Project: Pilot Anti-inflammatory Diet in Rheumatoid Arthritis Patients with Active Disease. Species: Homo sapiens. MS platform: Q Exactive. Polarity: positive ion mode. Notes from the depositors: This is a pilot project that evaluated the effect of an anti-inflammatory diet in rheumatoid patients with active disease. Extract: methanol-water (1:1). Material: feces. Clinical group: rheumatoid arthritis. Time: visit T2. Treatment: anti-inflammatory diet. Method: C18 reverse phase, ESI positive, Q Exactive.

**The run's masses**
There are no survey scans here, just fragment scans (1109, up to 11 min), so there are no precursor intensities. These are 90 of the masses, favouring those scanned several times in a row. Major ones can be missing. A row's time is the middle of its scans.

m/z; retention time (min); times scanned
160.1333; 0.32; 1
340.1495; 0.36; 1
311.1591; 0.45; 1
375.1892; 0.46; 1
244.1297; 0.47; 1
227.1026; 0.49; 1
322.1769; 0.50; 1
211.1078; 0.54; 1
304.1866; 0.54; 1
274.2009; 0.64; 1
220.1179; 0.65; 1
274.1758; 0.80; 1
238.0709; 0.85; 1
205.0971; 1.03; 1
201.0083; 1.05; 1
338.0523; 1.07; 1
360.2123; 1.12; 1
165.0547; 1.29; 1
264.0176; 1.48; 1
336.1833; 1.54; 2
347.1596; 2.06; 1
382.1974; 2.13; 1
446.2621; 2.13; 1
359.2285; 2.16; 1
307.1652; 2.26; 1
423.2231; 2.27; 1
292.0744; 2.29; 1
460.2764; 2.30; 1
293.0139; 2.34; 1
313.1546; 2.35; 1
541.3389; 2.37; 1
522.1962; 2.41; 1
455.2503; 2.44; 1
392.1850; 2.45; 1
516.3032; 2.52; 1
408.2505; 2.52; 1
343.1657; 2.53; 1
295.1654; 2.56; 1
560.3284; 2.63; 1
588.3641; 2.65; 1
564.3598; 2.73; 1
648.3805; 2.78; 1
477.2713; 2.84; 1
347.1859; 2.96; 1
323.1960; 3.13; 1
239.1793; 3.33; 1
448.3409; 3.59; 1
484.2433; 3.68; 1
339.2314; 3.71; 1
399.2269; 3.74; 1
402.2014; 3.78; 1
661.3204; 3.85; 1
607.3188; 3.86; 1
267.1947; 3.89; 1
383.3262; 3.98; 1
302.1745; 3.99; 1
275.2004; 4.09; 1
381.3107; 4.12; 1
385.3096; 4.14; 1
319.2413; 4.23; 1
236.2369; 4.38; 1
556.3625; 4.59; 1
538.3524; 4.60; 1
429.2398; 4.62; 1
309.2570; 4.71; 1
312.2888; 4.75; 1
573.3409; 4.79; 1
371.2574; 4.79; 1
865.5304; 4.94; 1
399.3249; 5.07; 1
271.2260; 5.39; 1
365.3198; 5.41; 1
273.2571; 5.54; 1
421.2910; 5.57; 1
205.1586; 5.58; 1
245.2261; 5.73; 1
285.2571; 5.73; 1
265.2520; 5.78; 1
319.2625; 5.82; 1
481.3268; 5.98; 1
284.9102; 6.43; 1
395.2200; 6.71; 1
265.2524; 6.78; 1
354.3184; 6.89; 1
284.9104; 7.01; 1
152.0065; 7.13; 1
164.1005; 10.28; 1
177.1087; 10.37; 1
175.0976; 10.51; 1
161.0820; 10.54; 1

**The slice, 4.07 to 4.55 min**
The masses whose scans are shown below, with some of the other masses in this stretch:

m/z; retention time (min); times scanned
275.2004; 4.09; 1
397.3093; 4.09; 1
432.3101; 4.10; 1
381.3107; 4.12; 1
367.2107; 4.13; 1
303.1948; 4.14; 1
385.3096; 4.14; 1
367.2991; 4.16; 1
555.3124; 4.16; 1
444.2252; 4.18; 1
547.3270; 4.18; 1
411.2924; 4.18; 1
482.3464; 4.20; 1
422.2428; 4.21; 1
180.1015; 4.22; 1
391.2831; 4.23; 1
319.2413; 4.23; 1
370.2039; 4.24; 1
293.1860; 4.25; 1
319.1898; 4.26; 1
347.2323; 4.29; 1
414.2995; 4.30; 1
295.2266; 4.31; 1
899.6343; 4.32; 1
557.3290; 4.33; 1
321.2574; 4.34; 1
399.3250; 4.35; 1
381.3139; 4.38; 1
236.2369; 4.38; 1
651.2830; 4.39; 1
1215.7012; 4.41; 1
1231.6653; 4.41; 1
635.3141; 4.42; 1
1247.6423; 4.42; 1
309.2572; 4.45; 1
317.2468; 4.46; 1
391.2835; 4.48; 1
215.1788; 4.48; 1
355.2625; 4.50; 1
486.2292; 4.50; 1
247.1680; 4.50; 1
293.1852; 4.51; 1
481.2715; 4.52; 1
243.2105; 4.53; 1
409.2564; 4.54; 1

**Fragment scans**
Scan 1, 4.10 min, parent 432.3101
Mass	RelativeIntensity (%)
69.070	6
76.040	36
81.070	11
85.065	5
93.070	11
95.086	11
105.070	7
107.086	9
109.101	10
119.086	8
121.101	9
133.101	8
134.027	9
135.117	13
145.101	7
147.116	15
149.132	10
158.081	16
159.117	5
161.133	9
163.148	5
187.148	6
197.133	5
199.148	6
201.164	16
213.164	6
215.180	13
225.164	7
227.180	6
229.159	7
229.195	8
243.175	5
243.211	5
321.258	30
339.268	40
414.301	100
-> Peaks explained: 414.301 C26H40NO3+, 339.268 C24H35O+, 321.258 C24H33+, 76.040 C2H6NO2+. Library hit: Glycoursodeoxycholic acid; C26H43NO5; [M+H-H2O]+; CC(CCC(=O)NCC(=O)O)C1CCC2C3C(O)CC4CC(O)CCC4(C)C3CCC12C.

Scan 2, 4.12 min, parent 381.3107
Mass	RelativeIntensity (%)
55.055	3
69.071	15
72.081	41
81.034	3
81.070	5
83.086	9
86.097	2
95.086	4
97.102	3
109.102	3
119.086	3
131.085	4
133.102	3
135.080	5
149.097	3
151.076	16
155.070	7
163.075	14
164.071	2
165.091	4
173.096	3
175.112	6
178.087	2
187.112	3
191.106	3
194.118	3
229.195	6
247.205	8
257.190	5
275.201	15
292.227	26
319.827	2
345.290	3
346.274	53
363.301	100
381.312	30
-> Fragments: 363.301 C22H39N2O2+, 346.274 C22H36NO2+, 292.227 C18H30NO2+, 151.076 C9H11O2+, 72.081 C4H10N+, 69.071 C5H9+. Composition C22H41N2O3+; not identified further. (p = 0.98)

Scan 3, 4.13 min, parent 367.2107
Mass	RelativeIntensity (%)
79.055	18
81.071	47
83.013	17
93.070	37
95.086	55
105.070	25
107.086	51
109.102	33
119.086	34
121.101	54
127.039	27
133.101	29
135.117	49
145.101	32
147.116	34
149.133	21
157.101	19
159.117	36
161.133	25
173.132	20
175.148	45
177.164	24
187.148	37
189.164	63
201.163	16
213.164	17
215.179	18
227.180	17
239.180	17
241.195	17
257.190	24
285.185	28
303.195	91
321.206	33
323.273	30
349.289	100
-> Neutral losses: CH2O2 to 321.206, CH2O2 + H2O to 303.195, C6H12O6 to 187.148. C20H31O6+; most likely C20H30O6 as [M+H]+. No structure assigned. (p = 0.78)

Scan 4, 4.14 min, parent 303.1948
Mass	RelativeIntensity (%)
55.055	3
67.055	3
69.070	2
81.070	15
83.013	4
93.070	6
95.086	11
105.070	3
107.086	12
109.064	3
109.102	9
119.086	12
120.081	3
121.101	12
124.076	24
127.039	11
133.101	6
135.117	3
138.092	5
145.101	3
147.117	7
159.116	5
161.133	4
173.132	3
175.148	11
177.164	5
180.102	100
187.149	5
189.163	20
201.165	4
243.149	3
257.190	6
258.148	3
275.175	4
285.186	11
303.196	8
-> Neutral losses: H2O to 285.186. Tentative composition C19H27O3+. This spectrum alone may not be enough to confirm it.

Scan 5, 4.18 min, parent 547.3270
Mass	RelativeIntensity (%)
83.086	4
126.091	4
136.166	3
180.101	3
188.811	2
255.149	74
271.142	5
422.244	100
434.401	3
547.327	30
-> C32H43N4O4+; most likely C32H42N4O4 as [M+H]+. No structure assigned. This scan alone may not settle the call. (p = 0.72)

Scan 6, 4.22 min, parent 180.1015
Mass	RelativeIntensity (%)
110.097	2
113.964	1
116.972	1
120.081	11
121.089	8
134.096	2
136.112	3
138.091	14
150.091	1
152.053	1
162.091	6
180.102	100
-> Composition C10H14NO2+; not identified further. (p = 0.99)

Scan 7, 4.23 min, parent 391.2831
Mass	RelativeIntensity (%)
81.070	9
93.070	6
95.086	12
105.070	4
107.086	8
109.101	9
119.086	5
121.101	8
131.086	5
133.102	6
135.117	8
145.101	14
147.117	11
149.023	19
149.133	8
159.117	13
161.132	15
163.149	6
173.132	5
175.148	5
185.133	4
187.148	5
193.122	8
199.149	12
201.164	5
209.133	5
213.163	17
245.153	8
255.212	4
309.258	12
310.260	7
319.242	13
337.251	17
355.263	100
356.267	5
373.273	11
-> Neutral losses: H2O to 373.273, 2 H2O to 355.263, 3 H2O to 337.251. C24H39O4+; most likely C24H38O4 as [M+H]+. No structure assigned. (p = 0.80).
Candidates for C24H38O4 [M+H]+, with the chance of each:
  3alpha,12beta-Dihydroxy-5beta-chol-9(11)-en-24-oic Acid, CC(CCC(=O)O)C1CCC2C3CCC4CC(O)CCC4(C)C3=CC(O)C12C (15%)
  3beta-Hydroxy-11-oxo-5beta-cholan-24-oic Acid, CC(CCC(=O)O)C1CCC2C3CCC4CC(O)CCC4(C)C3C(=O)CC12C (8%)
  3alpha,7beta-Dihydroxy-5beta-chol-22-en-24-oic Acid, CC(C=CC(=O)O)C1CCC2C3C(O)CC4CC(O)CCC4(C)C3CCC12C (6%)
  7beta-Hydroxy-12-oxo-5beta-cholan-24-oic Acid, CC(CCC(=O)O)C1CCC2C3C(O)CC4CCCCC4(C)C3CC(=O)C12C (5%)
  3beta,6beta-Dihydroxychol-4-en-24-oic Acid, CC(CCC(=O)O)C1CCC2C3CC(O)C4=CC(O)CCC4(C)C3CCC12C (4%)
  none of these (62%)

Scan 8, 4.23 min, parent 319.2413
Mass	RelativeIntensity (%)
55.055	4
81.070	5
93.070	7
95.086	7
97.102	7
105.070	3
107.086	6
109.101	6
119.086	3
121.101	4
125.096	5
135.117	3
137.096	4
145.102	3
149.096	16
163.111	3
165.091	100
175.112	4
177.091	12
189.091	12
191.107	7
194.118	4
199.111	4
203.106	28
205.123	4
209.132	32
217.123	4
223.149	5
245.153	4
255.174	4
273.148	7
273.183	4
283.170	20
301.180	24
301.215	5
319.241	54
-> Tentative composition C24H31+. This ion alone may not settle the call. Much of the strong signal is not assigned to this ion.

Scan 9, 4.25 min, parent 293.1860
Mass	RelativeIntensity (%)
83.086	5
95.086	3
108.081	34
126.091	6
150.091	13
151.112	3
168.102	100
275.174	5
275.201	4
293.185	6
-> Assigned product ions: 168.102 C9H14NO2+, 150.091 C9H12NO+, 126.091 C7H12NO+, 108.081 C7H10N+. Composition C16H25N2O3+; not identified further. (p = 0.98)

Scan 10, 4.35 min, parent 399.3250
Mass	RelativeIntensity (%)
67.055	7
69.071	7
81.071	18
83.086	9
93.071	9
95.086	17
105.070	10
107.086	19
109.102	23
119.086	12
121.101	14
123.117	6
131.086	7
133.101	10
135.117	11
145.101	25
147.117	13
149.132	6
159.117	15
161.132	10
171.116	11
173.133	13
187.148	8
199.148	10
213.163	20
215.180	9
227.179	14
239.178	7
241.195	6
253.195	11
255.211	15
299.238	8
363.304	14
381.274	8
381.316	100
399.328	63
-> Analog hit: Lithocholic acid | CC(CCC(=O)O)C1CCC2C3CCC4CC(O)CCC4(C)C3CCC12C | [M+H-2H2O]+ | delta +58.0419 | +C3H6O. Ion formula C27H43O2+. The scaffold is a hypothesis.

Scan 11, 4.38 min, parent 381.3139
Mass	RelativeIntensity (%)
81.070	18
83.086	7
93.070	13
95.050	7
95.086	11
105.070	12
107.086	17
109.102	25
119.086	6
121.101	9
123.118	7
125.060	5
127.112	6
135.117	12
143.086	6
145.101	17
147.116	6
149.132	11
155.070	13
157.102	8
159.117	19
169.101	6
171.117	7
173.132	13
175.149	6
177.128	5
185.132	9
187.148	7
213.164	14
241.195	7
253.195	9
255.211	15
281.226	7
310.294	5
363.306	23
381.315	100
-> Assigned product ions: 363.306 C27H39+, 159.117 C12H15+, 145.101 C11H13+, 109.102 C8H13+, 107.086 C8H11+, 81.070 C6H9+. Composition C27H41O+; not identified further. May be an in-source fragment. (p = 1.00)

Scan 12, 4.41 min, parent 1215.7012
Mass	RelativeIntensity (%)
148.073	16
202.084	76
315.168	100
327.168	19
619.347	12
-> Tentative composition C66H96N8NaO12+. (p = 0.88)

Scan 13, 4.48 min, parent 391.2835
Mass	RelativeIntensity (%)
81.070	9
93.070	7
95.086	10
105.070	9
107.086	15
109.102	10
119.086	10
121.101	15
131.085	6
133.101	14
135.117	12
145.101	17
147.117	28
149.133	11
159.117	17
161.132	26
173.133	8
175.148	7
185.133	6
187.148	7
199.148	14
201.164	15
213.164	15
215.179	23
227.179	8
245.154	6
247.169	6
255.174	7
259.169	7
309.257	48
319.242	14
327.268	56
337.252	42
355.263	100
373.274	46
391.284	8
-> 12-Ketolithocholic acid, C24H38O4, [M+H]+, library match (level 2). SMILES CC(CCC(=O)O)C1CCC2C3CCC4CC(O)CCC4(C)C3CC(=O)C12C

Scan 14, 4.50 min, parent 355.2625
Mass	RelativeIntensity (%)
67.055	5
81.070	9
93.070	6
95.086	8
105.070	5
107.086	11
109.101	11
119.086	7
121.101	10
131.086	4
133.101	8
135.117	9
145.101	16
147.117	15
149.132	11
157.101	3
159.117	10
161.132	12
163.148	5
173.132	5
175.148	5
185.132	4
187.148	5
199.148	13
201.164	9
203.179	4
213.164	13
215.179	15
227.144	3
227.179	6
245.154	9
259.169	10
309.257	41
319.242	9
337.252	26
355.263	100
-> Composition C24H35O2+; not identified further. May be an in-source fragment. (p = 1.00)

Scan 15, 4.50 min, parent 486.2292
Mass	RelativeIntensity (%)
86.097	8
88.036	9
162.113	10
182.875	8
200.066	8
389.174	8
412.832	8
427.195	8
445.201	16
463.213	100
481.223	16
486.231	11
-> By mass alone: 162.113 C7H16NO3+, 86.097 C5H12N+. Formula: undetermined. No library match.

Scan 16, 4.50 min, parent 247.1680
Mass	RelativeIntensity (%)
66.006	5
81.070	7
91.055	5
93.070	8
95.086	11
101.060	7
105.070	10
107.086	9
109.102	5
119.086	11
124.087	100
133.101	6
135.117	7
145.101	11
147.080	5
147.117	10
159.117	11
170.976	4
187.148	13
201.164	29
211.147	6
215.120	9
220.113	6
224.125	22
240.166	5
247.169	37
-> Neutral losses: CH2O2 to 201.164, C2H4O2 to 187.148. Fragment formulas: 201.164 C15H21+, 187.148 C14H19+, 159.117 C12H15+, 145.101 C11H13+, 119.086 C9H11+, 95.086 C7H11+. Tentative composition C16H23O2+.

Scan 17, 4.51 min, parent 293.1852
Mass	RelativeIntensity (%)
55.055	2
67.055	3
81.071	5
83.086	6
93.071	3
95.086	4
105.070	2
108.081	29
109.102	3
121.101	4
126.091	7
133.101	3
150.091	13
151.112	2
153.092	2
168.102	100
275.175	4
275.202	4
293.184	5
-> Composition C16H25N2O3+; not identified further. This scan alone may not settle the call. (p = 0.90)

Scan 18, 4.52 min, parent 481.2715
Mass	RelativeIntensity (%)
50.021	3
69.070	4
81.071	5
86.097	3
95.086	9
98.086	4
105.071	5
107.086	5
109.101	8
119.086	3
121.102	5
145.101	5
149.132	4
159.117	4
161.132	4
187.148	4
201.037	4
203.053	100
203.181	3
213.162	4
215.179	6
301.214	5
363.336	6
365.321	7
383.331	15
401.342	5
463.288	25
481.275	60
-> By mass alone: 145.101 C11H13+, 109.101 C8H13+, 107.086 C8H11+, 95.086 C7H11+, 81.071 C6H9+. Formula: undetermined. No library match.

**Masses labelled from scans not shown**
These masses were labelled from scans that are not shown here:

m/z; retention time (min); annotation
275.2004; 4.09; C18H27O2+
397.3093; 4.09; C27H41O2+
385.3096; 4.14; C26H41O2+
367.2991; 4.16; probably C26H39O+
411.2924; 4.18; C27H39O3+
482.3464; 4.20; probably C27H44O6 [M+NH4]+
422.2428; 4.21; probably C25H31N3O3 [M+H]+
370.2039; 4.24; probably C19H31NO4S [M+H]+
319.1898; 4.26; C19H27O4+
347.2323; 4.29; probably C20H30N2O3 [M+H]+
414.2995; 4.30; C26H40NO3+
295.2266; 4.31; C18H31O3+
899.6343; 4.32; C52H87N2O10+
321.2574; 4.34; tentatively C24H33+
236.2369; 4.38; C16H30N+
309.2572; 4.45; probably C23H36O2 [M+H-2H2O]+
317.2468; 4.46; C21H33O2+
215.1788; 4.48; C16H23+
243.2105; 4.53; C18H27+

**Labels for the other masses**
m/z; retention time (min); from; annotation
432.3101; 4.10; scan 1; putatively Glycoursodeoxycholic acid, C26H43NO5 [M+H-H2O]+
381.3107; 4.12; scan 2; C22H41N2O3+
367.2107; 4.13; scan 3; probably C20H30O6 [M+H]+
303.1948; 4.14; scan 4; tentatively C19H27O3+
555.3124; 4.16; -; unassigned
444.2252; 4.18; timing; probably [M+Na]+ of the molecule that gives 422.2428 (C25H31N3O3)
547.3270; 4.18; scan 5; probably C32H42N4O4 [M+H]+
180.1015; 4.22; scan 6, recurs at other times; C10H14NO2+ (perhaps background, or a peak's tail)
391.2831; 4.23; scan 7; probably C24H38O4 [M+H]+
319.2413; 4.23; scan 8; tentatively C24H31+ (the spectrum may be mixed)
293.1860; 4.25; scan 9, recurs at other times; C16H25N2O3+ (perhaps background, or a peak's tail)
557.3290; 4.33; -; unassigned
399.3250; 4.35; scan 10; C27H43O2+
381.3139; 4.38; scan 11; C27H41O+
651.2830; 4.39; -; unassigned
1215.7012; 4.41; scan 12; tentatively C66H96N8NaO12+
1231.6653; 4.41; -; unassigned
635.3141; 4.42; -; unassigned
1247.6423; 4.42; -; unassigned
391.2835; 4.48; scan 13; putatively 12-Ketolithocholic acid, C24H38O4 [M+H]+
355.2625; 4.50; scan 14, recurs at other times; C24H35O2+ (perhaps background, or a peak's tail)
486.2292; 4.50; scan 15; unassigned
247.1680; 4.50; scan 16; tentatively C16H23O2+
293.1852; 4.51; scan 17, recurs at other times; probably C16H25N2O3+ (perhaps background, or a peak's tail)
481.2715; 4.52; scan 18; unassigned
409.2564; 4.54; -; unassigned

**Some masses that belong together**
- At 4.21 min, 2 masses probably come from one molecule, C25H31N3O3: 422.2428 [M+H]+ and 444.2252 [M+Na]+.